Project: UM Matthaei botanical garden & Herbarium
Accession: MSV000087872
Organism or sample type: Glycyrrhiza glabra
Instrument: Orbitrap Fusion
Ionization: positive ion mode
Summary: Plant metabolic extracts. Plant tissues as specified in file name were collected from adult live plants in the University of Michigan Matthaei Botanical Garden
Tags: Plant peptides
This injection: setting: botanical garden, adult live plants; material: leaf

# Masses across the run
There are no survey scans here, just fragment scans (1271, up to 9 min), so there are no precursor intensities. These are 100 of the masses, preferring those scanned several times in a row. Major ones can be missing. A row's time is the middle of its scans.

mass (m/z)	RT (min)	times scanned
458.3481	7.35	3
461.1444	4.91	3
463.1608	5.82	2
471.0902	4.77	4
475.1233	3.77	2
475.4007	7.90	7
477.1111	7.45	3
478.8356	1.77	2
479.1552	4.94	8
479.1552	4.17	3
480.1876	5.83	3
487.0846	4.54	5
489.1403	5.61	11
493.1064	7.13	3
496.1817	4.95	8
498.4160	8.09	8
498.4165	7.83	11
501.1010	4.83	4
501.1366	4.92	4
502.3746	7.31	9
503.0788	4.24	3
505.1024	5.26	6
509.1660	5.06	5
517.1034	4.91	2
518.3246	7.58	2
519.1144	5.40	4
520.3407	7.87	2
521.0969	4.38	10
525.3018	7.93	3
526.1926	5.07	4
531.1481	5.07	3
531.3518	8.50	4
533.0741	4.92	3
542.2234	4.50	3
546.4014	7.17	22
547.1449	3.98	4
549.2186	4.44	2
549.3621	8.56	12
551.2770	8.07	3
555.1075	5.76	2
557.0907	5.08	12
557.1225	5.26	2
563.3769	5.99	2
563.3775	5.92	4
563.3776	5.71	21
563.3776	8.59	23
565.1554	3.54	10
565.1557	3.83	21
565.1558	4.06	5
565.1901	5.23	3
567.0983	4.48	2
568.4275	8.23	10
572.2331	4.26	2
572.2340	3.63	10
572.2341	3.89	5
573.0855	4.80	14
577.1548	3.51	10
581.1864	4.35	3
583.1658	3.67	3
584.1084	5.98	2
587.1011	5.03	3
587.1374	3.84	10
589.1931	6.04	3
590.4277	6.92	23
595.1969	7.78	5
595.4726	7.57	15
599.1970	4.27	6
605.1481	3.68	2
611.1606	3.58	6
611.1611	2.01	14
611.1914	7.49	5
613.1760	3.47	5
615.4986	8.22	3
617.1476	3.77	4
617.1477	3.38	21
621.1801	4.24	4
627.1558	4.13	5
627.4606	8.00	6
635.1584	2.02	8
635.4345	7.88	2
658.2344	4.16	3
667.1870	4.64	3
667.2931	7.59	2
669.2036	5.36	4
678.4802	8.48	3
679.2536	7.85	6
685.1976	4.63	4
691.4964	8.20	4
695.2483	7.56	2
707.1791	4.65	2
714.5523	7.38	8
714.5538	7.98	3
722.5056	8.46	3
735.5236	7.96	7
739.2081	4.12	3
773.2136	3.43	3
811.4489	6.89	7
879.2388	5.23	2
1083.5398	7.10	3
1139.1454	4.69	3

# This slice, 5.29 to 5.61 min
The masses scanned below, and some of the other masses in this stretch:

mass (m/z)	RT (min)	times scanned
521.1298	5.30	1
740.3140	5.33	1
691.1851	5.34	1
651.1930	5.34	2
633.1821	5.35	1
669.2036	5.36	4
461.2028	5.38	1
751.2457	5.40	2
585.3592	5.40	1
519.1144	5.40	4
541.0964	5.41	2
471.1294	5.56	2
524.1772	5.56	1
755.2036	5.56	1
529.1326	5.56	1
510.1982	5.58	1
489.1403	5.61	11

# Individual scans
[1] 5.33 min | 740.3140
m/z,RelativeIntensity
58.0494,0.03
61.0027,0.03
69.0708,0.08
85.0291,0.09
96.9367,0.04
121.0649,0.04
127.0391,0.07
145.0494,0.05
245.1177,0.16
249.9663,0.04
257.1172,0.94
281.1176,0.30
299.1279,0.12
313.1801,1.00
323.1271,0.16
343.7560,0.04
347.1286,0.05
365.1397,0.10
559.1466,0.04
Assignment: Fragments with one fitting formula: 127.0391 C6H7O3+, 85.0291 C4H5O2+, 69.0708 C5H9+.

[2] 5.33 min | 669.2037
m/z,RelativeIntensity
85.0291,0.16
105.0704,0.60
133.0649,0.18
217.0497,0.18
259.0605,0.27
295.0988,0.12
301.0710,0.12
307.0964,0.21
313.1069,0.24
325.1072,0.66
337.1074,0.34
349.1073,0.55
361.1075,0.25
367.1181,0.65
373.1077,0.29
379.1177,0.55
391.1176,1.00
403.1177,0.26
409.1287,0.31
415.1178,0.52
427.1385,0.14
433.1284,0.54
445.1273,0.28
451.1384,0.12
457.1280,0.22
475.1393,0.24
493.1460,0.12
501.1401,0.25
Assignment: C30H37O17+; most likely C30H36O17 as [M+H]+. No structure assigned.
Fragment ions: 85.0291: C4H5O2+; 105.0704: C8H9+; 133.0649: C9H9O+; 217.0497: C12H9O4+; 259.0605: C14H11O5+; 301.0710: C16H13O6+; 307.0964: C19H15O4+; 313.1069: C18H17O5+; 325.1072: C19H17O5+; 337.1074: C20H17O5+; 349.1073: C21H17O5+; 361.1075: C22H17O5+; 367.1181: C21H19O6+; 379.1177: C22H19O6+; 409.1287: C23H21O7+; 427.1385: C23H23O8+; 457.1280: C27H21O7+; 475.1393: C27H23O8+; 501.1401: C25H25O11+

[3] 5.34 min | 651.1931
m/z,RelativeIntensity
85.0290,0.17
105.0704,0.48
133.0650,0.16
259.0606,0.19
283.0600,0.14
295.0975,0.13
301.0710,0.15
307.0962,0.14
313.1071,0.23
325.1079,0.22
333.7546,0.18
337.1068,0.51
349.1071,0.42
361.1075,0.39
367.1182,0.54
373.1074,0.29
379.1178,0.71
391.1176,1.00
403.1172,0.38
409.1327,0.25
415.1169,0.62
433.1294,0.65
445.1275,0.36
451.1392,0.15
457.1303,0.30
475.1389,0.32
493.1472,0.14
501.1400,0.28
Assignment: Appears at about the same time as scan 2, and together they fit one molecule, C30H36O17, as [M+H]+ there and [M+H-H2O]+ here. The ion is then C30H35O16+.
Fragment ions: 85.0290: C4H5O2+; 105.0704: C8H9+; 133.0650: C9H9O+; 259.0606: C14H11O5+; 283.0600: C16H11O5+; 295.0975: C18H15O4+; 301.0710: C16H13O6+; 307.0962: C19H15O4+; 313.1071: C18H17O5+; 325.1079: C19H17O5+; 337.1068: C20H17O5+; 349.1071: C21H17O5+; 361.1075: C22H17O5+; 367.1182: C21H19O6+; 379.1178: C22H19O6+; 391.1176: C23H19O6+; 409.1327: C16H25O12+; 451.1392: C25H23O8+; 457.1303: C27H21O7+; 475.1389: C27H23O8+; 493.1472: C27H25O9+; 501.1400: C25H25O11+

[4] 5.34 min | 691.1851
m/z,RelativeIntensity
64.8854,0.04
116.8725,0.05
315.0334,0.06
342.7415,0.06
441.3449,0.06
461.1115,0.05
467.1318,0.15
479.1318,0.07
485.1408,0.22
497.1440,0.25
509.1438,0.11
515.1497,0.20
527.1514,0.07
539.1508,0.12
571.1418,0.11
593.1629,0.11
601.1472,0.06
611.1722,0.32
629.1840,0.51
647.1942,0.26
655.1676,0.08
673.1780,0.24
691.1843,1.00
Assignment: Appears at about the same time as scan 2, and together they fit one molecule, C30H36O17, as [M+H]+ there and [M+Na]+ here. That would make the ion C30H36NaO17+.
Fragment ions: 461.1115: C13H26NaO16+; 479.1318: C24H24NaO9+; 485.1408: C23H26NaO10+; 527.1514: C25H28NaO11+; 539.1508: C26H28NaO11+; 571.1418: C26H28NaO13+; 611.1722: C29H32NaO13+ (loss of CH4O4); 629.1840: C29H34NaO14+ (loss of CH2O3); 647.1942: C29H36NaO15+ (loss of CO2); 673.1780: C30H34NaO16+ (loss of H2O); 691.1843: C30H36NaO17+ precursor

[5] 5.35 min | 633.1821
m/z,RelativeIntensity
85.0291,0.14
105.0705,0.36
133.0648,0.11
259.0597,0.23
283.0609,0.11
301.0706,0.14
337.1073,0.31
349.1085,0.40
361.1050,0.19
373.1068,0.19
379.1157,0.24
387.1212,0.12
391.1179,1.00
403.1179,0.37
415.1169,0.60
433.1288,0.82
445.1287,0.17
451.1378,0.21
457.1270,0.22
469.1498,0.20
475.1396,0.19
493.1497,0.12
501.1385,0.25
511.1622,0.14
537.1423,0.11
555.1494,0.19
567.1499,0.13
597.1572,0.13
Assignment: Comes out with scan 2, and the two masses fit one molecule, C30H36O17, as [M+H]+ there and [M+H-2H2O]+ here. So this ion is probably C30H33O15+.
Fragment ions: 85.0291: C4H5O2+; 105.0705: C8H9+; 133.0648: C9H9O+; 259.0597: C14H11O5+; 283.0609: C16H11O5+; 301.0706: C16H13O6+; 337.1073: C20H17O5+; 349.1085: C21H17O5+; 373.1068: C23H17O5+; 387.1212: C24H19O5+; 391.1179: C23H19O6+; 403.1179: C24H19O6+; 433.1288: C25H21O7+; 451.1378: C25H23O8+; 457.1270: C27H21O7+; 469.1498: C25H25O9+; 475.1396: C27H23O8+; 493.1497: C27H25O9+; 501.1385: C25H25O11+; 511.1622: C27H27O10+; 537.1423: C28H25O11+; 555.1494: C28H27O12+ (loss of C2H6O3); 567.1499: C29H27O12+

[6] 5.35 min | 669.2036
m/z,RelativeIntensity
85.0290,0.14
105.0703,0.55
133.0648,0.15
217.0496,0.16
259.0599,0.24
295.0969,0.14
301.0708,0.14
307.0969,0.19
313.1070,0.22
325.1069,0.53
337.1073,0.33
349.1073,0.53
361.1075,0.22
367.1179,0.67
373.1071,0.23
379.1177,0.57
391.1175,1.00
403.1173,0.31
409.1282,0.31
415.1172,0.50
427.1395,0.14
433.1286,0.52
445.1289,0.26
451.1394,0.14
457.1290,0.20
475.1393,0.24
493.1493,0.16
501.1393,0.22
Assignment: C30H37O17+; most likely C30H36O17 as [M+H]+. No structure assigned.
Fragment ions: 85.0290: C4H5O2+; 105.0703: C8H9+; 133.0648: C9H9O+; 217.0496: C12H9O4+; 259.0599: C14H11O5+; 295.0969: C18H15O4+; 301.0708: C16H13O6+; 307.0969: C19H15O4+; 313.1070: C18H17O5+; 325.1069: C19H17O5+; 337.1073: C20H17O5+; 349.1073: C21H17O5+; 361.1075: C22H17O5+; 367.1179: C21H19O6+; 379.1177: C22H19O6+; 409.1282: C23H21O7+; 427.1395: C23H23O8+; 457.1290: C27H21O7+; 475.1393: C27H23O8+; 493.1493: C27H25O9+; 501.1393: C25H25O11+

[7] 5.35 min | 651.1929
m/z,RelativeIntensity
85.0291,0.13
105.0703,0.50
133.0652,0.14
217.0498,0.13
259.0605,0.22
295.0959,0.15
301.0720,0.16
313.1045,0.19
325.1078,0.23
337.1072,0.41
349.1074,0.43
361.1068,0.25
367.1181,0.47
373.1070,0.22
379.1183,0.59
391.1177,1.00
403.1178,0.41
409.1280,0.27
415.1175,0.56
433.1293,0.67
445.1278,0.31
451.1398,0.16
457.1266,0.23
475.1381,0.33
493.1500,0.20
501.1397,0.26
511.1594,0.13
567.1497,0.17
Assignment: Appears at about the same time as scan 2, and together they fit one molecule, C30H36O17, as [M+H]+ there and [M+H-H2O]+ here. So this ion is probably C30H35O16+.
Fragment ions: 85.0291: C4H5O2+; 105.0703: C8H9+; 133.0652: C9H9O+; 217.0498: C12H9O4+; 259.0605: C14H11O5+; 295.0959: C18H15O4+; 301.0720: C16H13O6+; 325.1078: C19H17O5+; 337.1072: C20H17O5+; 349.1074: C21H17O5+; 361.1068: C22H17O5+; 367.1181: C21H19O6+; 379.1183: C22H19O6+; 391.1177: C23H19O6+; 409.1280: C23H21O7+; 451.1398: C25H23O8+; 457.1266: C27H21O7+; 475.1381: C27H23O8+; 493.1500: C27H25O9+; 501.1397: C25H25O11+; 511.1594: C27H27O10+; 567.1497: C29H27O12+

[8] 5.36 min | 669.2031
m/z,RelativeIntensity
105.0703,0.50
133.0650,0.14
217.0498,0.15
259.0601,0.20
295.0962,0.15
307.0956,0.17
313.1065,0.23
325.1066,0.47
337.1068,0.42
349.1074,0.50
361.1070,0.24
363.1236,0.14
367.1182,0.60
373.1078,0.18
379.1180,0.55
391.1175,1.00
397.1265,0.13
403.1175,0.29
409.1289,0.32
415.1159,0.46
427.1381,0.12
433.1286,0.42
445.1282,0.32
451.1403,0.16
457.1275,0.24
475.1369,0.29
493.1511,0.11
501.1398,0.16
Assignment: C30H37O17+; most likely C30H36O17 as [M+H]+. No structure assigned.
Fragment ions: 105.0703: C8H9+; 133.0650: C9H9O+; 217.0498: C12H9O4+; 259.0601: C14H11O5+; 295.0962: C18H15O4+; 307.0956: C19H15O4+; 313.1065: C18H17O5+; 325.1066: C19H17O5+; 337.1068: C20H17O5+; 349.1074: C21H17O5+; 361.1070: C22H17O5+; 363.1236: C22H19O5+; 367.1182: C21H19O6+; 379.1180: C22H19O6+; 397.1265: C22H21O7+; 409.1289: C23H21O7+; 427.1381: C23H23O8+; 457.1275: C27H21O7+; 475.1369: C27H23O8+; 493.1511: C27H25O9+; 501.1398: C25H25O11+

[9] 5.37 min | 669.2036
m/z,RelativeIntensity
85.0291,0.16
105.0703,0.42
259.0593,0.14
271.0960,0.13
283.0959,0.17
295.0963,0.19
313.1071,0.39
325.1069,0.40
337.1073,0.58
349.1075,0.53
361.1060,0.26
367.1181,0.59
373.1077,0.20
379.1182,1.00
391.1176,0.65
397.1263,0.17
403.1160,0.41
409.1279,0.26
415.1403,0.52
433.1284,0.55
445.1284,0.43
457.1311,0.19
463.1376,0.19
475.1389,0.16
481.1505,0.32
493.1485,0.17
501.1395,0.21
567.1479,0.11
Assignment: C30H37O17+; most likely C30H36O17 as [M+H]+. No structure assigned.
Fragment ions: 85.0291: C4H5O2+; 105.0703: C8H9+; 259.0593: C14H11O5+; 271.0960: C16H15O4+; 283.0959: C17H15O4+; 295.0963: C18H15O4+; 313.1071: C18H17O5+; 325.1069: C19H17O5+; 337.1073: C20H17O5+; 349.1075: C21H17O5+; 361.1060: C22H17O5+; 367.1181: C21H19O6+; 379.1182: C22H19O6+; 409.1279: C23H21O7+; 415.1403: C22H23O8+; 475.1389: C27H23O8+; 493.1485: C27H25O9+; 501.1395: C25H25O11+; 567.1479: C29H27O12+

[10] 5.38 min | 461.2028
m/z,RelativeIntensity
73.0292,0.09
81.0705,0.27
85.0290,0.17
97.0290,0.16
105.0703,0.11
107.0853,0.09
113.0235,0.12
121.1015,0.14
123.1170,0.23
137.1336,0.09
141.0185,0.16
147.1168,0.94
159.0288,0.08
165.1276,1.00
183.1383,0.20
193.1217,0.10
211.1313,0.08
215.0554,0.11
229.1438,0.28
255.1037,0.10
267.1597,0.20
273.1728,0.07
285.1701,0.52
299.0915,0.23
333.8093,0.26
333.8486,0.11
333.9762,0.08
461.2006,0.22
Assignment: Ion formula probably C21H33O11+.
Fragment ions: 73.0292: C3H5O2+; 81.0705: C6H9+; 85.0290: C4H5O2+; 97.0290: C5H5O2+; 105.0703: C8H9+; 107.0853: C8H11+; 113.0235: C5H5O3+; 121.1015: C9H13+; 123.1170: C9H15+; 137.1336: C10H17+; 141.0185: C6H5O4+; 147.1168: C11H15+; 159.0288: C6H7O5+; 165.1276: C11H17O+; 183.1383: C11H19O2+; 193.1217: C12H17O2+; 215.0554: C9H11O6+; 229.1438: C12H21O4+; 267.1597: C15H23O4+; 285.1701: C15H25O5+; 461.2006: C21H33O11+ precursor

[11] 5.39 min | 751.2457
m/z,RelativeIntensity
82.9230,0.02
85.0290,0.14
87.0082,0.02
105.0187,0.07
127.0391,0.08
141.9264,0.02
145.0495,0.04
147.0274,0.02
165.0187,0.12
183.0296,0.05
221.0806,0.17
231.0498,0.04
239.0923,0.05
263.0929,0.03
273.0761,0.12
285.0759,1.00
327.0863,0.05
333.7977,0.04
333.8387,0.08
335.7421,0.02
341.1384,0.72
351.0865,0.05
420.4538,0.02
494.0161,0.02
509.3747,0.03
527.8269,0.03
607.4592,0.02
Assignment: Ion formula probably C35H43O18+.
Fragment ions: 85.0290: C4H5O2+; 105.0187: C3H5O4+; 127.0391: C6H7O3+; 145.0495: C6H9O4+; 165.0187: C8H5O4+; 183.0296: C8H7O5+; 221.0806: C12H13O4+; 231.0498: C9H11O7+; 239.0923: C12H15O5+; 273.0761: C15H13O5+; 285.0759: C16H13O5+; 327.0863: C18H15O6+; 341.1384: C20H21O5+; 351.0865: C20H15O6+

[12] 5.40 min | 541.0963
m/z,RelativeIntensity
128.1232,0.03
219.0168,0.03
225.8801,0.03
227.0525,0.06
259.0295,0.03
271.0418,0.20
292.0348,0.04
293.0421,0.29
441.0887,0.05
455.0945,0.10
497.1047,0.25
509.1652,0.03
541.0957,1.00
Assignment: C24H22NaO13+; most likely C24H22O13 as [M+Na]+. No structure assigned.
Fragment ions: 227.0525: C8H12NaO6+; 259.0295: C6H11O11+; 271.0418: C9H12NaO8+; 292.0348: C15H9NaO5+•; 293.0421: C15H10NaO5+; 455.0945: C21H20NaO10+ (loss of C3H2O3); 497.1047: C23H22NaO11+ (loss of CO2); 541.0957: C24H22NaO13+ precursor
Chance of each structure for C24H22O13 [M+Na]+: O=C(O)CC(=O)OCC1OC(Oc2c(-c3ccccc3)oc3cc(O)cc(O)c3c2=O)C(O)C(O)C1O (in silico) 13%; none of these 87%

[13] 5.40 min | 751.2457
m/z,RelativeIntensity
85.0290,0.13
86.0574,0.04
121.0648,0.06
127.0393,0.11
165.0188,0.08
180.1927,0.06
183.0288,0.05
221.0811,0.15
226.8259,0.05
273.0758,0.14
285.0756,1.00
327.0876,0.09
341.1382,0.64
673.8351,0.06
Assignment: Ion formula probably C35H43O18+.
Fragment ions: 85.0290: C4H5O2+; 121.0648: C8H9O+; 127.0393: C6H7O3+; 165.0188: C8H5O4+; 183.0288: C8H7O5+; 221.0811: C12H13O4+; 273.0758: C15H13O5+; 285.0756: C16H13O5+; 327.0876: C18H15O6+; 341.1382: C20H21O5+

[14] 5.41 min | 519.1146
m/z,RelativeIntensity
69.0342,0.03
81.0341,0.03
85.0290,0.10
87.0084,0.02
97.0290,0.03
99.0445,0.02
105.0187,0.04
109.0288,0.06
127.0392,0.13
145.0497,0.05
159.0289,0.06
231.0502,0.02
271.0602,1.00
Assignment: Appears at about the same time as scan 12, and the two masses fit one molecule, C24H22O13, as [M+Na]+ there and [M+H]+ here. That would make the ion C24H23O13+.
Fragment ions: 85.0290: C4H5O2+; 105.0187: C3H5O4+; 109.0288: C6H5O2+; 127.0392: C6H7O3+; 145.0497: C6H9O4+; 159.0289: C6H7O5+; 271.0602: C15H11O5+

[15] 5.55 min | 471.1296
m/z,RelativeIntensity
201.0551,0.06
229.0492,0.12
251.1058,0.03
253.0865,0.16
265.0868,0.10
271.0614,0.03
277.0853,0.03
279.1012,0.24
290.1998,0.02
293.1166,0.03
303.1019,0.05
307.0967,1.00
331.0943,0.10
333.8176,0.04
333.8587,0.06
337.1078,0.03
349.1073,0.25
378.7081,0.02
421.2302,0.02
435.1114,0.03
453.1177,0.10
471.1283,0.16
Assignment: Ion formula probably C24H23O10+.
Fragment ions: 201.0551: C12H9O3+; 229.0492: C13H9O4+; 253.0865: C16H13O3+; 265.0868: C17H13O3+; 279.1012: C18H15O3+; 303.1019: C20H15O3+; 307.0967: C19H15O4+; 349.1073: C21H17O5+; 453.1177: C24H21O9+ (loss of H2O); 471.1283: C24H23O10+ precursor

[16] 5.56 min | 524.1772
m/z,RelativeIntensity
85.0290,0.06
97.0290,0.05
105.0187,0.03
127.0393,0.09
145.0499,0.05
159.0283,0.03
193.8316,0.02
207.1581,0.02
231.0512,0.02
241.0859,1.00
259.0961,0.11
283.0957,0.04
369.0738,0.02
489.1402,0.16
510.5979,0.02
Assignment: C24H30NO12+; most likely C24H26O12 as [M+NH4]+. No structure assigned.
Fragment ions: 85.0290: C4H5O2+; 97.0290: C5H5O2+; 127.0393: C6H7O3+; 145.0499: C6H9O4+; 241.0859: C15H13O3+; 259.0961: C15H15O4+; 489.1402: C24H25O11+ (loss of H2O + NH3)

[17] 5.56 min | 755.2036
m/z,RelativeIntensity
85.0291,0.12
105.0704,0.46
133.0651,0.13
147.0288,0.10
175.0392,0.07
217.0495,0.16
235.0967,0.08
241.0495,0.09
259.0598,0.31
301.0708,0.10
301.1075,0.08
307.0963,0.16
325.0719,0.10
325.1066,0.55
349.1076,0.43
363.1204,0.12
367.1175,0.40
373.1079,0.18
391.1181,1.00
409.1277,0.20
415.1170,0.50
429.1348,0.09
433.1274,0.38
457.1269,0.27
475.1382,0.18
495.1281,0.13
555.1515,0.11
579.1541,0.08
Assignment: Fragments with one fitting formula: 105.0704 C8H9+, 85.0291 C4H5O2+.

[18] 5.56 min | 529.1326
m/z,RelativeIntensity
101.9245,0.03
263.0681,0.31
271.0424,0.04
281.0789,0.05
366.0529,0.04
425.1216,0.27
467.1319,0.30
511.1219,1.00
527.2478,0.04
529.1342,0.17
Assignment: Appears at about the same time as scan 16, and the two masses fit one molecule, C24H26O12, as [M+NH4]+ there and [M+Na]+ here. That would make the ion C24H26NaO12+.
Fragment ions: 263.0681: C15H12NaO3+; 271.0424: C9H12NaO8+; 281.0789: C15H14NaO4+; 467.1319: C23H24NaO9+ (loss of CH2O3); 511.1219: C24H24NaO11+ (loss of H2O); 529.1342: C24H26NaO12+ precursor

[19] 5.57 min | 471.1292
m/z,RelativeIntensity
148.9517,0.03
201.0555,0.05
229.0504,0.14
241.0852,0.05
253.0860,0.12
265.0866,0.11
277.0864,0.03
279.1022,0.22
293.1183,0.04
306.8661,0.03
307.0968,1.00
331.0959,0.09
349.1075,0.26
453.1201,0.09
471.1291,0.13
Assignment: Ion formula probably C24H23O10+.
Fragment ions: 201.0555: C12H9O3+; 229.0504: C13H9O4+; 241.0852: C15H13O3+; 253.0860: C16H13O3+; 265.0866: C17H13O3+; 279.1022: C18H15O3+; 293.1183: C19H17O3+; 307.0968: C19H15O4+; 331.0959: C21H15O4+; 349.1075: C21H17O5+; 453.1201: C24H21O9+ (loss of H2O); 471.1291: C24H23O10+ precursor

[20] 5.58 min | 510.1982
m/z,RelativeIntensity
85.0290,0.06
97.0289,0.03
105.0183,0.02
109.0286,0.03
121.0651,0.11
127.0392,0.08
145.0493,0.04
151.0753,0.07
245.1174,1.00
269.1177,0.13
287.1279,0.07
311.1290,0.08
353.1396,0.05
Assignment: C24H32NO11+; most likely C24H28O11 as [M+NH4]+. No structure assigned.
Fragment ions: 85.0290: C4H5O2+; 121.0651: C8H9O+; 127.0392: C6H7O3+; 145.0493: C6H9O4+; 151.0753: C9H11O2+; 245.1174: C15H17O3+; 269.1177: C17H17O3+; 287.1279: C17H19O4+; 311.1290: C19H19O4+; 353.1396: C21H21O5+
Chance of each structure for C24H28O11 [M+NH4]+: COc1cc(CCc2cccc(O)c2)cc(OC2OC(COC(=O)CC(=O)O)C(O)C(O)C2O)c1 (in silico) 16%; none of these 84%

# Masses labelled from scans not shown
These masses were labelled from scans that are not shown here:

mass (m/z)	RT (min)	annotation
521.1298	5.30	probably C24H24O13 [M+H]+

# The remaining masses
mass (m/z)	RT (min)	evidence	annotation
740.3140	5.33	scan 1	unknown
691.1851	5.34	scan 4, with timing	probably [M+Na]+ of the molecule that gives 669.2036 (C30H36O17)
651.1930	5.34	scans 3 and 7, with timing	probably [M+H-H2O]+ of the molecule that gives 669.2036 (C30H36O17)
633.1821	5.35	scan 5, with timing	probably [M+H-2H2O]+ of the molecule that gives 669.2036 (C30H36O17)
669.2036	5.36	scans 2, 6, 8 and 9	probably C30H36O17 [M+H]+
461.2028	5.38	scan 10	tentatively C21H33O11+
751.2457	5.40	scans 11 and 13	tentatively C35H43O18+
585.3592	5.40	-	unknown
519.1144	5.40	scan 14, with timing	probably [M+H]+ of the molecule that gives 541.0964 (C24H22O13)
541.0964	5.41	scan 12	probably C24H22O13 [M+Na]+
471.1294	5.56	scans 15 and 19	tentatively C24H23O10+
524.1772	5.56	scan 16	probably C24H26O12 [M+NH4]+
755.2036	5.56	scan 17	unknown
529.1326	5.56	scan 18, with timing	probably [M+Na]+ of the molecule that gives 524.1772 (C24H26O12)
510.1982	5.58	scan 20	probably C24H28O11 [M+NH4]+
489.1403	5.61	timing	probably [M+H-H2O]+ of the molecule that gives 524.1772 (C24H26O12)

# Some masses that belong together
- At 5.36 min, 4 masses probably come from one molecule, C30H36O17: 669.2036 [M+H]+, 691.1851 [M+Na]+, 651.1930 [M+H-H2O]+ and 633.1821 [M+H-2H2O]+.
- At 5.41 min, 2 masses probably come from one molecule, C24H22O13: 541.0964 [M+Na]+ and 519.1144 [M+H]+.
- At 5.56 min, 3 masses probably come from one molecule, C24H26O12: 524.1772 [M+NH4]+, 529.1326 [M+Na]+ and 489.1403 [M+H-H2O]+.